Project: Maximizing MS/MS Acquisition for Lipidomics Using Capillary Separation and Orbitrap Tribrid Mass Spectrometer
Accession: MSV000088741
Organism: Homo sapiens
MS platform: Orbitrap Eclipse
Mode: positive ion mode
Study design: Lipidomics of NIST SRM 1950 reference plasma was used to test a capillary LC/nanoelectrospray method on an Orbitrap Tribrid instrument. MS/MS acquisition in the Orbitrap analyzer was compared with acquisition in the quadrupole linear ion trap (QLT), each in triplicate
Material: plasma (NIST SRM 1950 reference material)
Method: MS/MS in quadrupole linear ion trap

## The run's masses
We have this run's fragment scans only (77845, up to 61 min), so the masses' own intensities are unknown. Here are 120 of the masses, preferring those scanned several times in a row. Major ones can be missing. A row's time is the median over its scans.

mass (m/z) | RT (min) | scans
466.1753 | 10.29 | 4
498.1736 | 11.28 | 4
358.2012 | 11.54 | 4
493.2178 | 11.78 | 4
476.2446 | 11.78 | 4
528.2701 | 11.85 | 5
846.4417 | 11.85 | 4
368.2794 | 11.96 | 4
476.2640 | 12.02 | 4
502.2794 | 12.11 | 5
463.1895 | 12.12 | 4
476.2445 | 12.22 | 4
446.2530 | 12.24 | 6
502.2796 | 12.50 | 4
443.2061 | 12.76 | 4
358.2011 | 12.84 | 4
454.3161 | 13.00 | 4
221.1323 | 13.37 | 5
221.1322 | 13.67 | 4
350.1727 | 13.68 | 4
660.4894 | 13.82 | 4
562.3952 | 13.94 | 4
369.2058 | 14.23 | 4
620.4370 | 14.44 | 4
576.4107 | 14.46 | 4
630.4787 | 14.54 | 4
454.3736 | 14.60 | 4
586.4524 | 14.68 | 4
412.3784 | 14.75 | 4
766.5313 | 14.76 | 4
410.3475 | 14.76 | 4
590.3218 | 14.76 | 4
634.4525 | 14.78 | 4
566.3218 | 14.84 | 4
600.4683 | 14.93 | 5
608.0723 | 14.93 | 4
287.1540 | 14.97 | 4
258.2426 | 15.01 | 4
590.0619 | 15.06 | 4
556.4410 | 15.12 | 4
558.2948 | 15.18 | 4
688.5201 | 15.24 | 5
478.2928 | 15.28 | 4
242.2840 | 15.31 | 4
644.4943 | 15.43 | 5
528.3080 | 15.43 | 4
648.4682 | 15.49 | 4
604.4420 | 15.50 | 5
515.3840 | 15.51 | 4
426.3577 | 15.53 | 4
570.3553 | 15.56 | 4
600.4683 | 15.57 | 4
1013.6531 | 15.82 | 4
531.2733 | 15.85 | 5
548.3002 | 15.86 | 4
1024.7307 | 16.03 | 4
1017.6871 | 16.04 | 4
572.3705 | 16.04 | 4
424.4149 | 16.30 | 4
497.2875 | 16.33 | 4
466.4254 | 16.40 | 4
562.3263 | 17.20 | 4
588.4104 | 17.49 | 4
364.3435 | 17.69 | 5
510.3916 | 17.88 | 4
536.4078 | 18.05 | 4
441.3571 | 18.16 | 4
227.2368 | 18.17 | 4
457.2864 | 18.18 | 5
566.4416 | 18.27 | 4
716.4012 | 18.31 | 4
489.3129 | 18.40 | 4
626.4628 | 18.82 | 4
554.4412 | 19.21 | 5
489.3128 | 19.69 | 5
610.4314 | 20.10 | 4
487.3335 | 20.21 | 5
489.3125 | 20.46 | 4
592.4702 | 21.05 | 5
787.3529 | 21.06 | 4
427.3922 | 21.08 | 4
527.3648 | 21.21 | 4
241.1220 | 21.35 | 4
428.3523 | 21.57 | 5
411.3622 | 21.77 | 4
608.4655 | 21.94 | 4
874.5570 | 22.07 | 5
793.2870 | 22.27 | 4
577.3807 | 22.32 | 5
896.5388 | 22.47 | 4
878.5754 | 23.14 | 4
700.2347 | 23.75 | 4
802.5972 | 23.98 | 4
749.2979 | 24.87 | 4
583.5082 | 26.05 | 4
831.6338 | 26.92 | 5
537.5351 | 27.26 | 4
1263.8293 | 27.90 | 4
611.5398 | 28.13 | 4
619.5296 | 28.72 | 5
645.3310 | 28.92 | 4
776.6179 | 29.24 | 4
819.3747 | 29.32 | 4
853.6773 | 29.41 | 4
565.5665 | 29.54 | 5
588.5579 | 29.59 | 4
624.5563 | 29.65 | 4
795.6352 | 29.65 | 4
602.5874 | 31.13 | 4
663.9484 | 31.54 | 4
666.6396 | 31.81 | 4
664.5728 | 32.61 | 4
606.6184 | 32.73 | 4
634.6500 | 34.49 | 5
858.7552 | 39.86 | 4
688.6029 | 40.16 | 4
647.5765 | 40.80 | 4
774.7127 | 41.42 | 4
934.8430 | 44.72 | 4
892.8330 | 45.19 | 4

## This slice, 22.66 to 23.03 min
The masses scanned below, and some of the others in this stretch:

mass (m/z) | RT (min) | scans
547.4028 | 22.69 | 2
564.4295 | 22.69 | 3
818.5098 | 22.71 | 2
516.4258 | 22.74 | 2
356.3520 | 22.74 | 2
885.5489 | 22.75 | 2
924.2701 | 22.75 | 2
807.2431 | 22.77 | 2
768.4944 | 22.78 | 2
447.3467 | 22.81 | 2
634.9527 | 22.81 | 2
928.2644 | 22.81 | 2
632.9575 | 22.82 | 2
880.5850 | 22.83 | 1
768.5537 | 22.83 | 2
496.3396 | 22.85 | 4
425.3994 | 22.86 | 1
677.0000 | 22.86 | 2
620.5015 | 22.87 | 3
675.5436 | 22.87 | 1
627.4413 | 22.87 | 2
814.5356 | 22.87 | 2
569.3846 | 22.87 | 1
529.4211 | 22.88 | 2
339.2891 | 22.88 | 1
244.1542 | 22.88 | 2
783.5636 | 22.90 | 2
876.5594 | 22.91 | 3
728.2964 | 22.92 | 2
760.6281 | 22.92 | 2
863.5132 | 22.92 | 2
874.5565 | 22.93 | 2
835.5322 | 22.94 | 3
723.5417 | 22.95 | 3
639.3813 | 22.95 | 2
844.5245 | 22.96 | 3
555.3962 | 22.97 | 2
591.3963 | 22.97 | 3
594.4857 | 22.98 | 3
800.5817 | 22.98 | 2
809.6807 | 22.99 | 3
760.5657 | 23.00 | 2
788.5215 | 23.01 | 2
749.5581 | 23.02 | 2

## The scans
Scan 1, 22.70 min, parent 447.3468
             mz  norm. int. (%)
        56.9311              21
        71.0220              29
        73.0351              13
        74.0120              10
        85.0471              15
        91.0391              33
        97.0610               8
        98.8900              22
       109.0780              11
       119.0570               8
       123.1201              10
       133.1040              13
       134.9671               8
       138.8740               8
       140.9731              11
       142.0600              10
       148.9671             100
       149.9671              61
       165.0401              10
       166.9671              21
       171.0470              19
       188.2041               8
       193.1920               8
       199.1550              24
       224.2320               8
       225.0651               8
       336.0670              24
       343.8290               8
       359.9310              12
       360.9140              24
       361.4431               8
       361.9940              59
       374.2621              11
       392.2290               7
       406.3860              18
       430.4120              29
Ion formula probably C28H47O4+. Some main peaks are unassigned, so the spectrum may be mixed.

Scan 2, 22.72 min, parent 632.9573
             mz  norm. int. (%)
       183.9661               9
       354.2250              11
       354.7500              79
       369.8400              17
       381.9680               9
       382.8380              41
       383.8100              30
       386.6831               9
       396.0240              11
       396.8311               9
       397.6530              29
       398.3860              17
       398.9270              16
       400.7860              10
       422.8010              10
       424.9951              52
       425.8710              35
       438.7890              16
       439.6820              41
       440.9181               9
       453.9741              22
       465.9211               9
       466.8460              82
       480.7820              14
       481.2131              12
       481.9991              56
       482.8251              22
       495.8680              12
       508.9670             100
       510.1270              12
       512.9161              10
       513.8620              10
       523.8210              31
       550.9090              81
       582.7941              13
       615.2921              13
Likely inorganic or metal-containing ion. Estimated probability 0.65.

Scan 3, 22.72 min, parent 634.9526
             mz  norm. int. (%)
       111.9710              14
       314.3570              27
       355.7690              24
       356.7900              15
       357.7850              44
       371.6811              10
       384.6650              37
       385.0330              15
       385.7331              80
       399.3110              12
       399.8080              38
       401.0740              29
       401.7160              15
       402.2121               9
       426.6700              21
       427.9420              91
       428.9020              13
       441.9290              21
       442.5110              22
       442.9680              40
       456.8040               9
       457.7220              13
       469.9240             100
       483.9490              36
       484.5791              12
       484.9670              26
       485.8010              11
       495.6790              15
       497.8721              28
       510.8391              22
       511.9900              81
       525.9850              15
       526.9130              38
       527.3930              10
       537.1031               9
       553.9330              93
Likely inorganic or metal-containing ion. Estimated probability 0.65.

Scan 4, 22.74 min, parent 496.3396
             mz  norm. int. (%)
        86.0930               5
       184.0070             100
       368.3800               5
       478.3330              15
Composition C24H51NO7P+; not identified further.

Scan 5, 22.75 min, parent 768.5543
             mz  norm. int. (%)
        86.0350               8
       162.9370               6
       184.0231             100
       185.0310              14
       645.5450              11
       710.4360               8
Fragment formulas: 645.5450 C41H73O5+, 184.0231 C7H6NO5+. Ion formula probably C43H79NO8P+. Estimated probability 0.74.

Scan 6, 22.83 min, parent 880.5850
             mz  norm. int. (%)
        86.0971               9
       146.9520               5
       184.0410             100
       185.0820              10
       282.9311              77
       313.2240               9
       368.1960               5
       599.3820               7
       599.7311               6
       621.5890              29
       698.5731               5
Ion formula probably C52H83NO8P+. This scan alone may not settle the call.

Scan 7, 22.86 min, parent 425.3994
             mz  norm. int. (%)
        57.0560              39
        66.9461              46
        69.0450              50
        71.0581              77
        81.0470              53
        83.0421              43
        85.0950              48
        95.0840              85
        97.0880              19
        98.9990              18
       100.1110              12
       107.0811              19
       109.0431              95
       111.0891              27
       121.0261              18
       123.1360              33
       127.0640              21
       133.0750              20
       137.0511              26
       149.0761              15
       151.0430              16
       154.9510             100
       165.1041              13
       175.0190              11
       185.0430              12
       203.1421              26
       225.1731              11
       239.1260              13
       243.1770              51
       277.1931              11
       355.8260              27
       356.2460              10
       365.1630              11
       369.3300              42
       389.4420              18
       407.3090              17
Formula: undetermined. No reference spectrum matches.

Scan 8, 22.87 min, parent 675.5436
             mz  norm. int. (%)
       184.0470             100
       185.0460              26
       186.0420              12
Ion formula probably C37H76N2O6P+.

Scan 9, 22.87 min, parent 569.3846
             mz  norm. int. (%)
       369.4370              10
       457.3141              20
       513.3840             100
Ion formula probably C30H58NaO6S+. This ion alone may not settle the call. Some main peaks are unassigned, so the spectrum may be mixed.

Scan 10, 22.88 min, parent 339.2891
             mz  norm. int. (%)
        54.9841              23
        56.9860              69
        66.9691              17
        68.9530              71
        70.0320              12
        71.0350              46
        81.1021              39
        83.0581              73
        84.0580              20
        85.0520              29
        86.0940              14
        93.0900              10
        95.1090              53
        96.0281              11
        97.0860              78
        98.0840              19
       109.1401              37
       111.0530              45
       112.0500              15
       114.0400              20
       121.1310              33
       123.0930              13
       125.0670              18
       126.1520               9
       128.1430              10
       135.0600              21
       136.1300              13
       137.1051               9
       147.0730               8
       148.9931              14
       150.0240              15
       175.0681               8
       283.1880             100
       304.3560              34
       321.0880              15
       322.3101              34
Formula: undetermined. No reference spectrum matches.

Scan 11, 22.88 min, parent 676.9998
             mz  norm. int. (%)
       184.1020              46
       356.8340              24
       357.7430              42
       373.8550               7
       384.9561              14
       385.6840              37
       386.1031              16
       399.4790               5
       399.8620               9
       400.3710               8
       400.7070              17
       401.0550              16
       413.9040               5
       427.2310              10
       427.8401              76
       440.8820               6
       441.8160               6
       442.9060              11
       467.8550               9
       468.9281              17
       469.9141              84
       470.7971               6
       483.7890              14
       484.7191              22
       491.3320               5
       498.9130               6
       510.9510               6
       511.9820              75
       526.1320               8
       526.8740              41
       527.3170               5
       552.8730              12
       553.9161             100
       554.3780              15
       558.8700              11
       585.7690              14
Likely inorganic or metal-containing ion. Estimated probability 0.65.

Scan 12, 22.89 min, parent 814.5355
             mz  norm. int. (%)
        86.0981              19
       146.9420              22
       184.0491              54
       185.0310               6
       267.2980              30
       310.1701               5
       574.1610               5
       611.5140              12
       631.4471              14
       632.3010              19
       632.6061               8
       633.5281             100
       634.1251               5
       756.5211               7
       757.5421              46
Composition C45H78NNaO8P+; not identified further. This scan alone may not settle the call.

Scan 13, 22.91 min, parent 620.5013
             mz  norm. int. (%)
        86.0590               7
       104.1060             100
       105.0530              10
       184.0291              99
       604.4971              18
Assigned product ions: 104.1060 C5H14NO+, 86.0590 C4H8NO+. Tentatively the lipid LPC O-26:1 (C34H70NO6P, [M+H]+).

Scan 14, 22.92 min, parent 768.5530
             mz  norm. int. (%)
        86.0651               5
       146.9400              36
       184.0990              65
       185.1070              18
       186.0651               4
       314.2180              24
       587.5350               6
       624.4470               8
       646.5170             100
Ion formula probably C43H79NO8P+.

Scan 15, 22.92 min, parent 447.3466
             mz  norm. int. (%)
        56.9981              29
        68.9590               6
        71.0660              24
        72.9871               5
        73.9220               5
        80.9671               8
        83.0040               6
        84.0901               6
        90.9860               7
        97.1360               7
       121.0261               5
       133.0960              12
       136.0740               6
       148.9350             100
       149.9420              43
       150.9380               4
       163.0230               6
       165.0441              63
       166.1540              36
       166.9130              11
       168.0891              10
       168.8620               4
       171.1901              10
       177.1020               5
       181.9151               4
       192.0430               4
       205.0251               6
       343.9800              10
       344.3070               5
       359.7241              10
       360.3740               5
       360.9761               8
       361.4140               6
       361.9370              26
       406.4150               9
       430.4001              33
Ion formula probably C28H47O4+. Some main peaks are unassigned, so the spectrum may be mixed.

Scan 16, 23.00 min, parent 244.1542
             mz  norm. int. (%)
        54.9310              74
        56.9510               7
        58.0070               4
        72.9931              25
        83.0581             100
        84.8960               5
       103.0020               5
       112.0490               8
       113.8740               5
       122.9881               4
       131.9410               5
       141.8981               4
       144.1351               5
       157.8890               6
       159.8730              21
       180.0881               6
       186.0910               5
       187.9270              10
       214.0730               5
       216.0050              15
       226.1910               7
Ion formula probably C12H22NO4+. This scan alone may not settle the call.

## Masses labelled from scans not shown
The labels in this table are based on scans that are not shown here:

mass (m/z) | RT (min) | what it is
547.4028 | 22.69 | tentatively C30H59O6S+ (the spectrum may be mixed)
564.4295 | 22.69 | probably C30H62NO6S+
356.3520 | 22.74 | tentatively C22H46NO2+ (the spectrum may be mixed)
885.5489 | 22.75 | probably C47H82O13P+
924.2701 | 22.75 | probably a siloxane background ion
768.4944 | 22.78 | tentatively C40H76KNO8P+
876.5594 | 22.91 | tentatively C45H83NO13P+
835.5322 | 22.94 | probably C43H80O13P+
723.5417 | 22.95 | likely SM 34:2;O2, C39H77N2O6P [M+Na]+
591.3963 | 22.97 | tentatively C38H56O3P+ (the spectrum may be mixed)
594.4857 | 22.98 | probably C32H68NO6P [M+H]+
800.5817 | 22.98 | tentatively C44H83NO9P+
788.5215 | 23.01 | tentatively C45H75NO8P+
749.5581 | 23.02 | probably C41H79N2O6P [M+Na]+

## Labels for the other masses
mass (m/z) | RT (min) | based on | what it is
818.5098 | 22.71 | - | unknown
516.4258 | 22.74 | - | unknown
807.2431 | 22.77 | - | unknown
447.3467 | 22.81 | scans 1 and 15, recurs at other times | tentatively C28H47O4+ (the spectrum may be mixed) (perhaps background, or a peak's tail)
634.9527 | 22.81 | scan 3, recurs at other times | probably an inorganic or metal-containing ion (perhaps background, or a peak's tail)
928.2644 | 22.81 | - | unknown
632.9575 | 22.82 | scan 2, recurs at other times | probably an inorganic or metal-containing ion (perhaps background, or a peak's tail)
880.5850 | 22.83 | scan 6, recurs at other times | tentatively C52H83NO8P+ (perhaps background, or a peak's tail)
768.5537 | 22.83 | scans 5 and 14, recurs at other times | tentatively C43H79NO8P+ (perhaps background, or a peak's tail)
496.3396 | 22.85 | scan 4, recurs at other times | probably C24H51NO7P+ (perhaps background, or a peak's tail)
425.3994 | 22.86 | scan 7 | unknown
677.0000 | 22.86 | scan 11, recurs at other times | probably an inorganic or metal-containing ion (perhaps background, or a peak's tail)
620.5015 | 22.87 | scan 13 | tentatively LPC O-26:1, C34H70NO6P [M+H]+
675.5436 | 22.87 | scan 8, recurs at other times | tentatively C37H76N2O6P+ (perhaps background, or a peak's tail)
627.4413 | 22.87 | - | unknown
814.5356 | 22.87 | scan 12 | probably C45H78NNaO8P+
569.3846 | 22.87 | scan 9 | tentatively C30H58NaO6S+ (the spectrum may be mixed)
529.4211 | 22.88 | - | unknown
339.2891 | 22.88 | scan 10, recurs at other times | unknown (perhaps background, or a peak's tail)
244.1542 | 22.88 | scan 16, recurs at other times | tentatively C12H22NO4+ (perhaps background, or a peak's tail)
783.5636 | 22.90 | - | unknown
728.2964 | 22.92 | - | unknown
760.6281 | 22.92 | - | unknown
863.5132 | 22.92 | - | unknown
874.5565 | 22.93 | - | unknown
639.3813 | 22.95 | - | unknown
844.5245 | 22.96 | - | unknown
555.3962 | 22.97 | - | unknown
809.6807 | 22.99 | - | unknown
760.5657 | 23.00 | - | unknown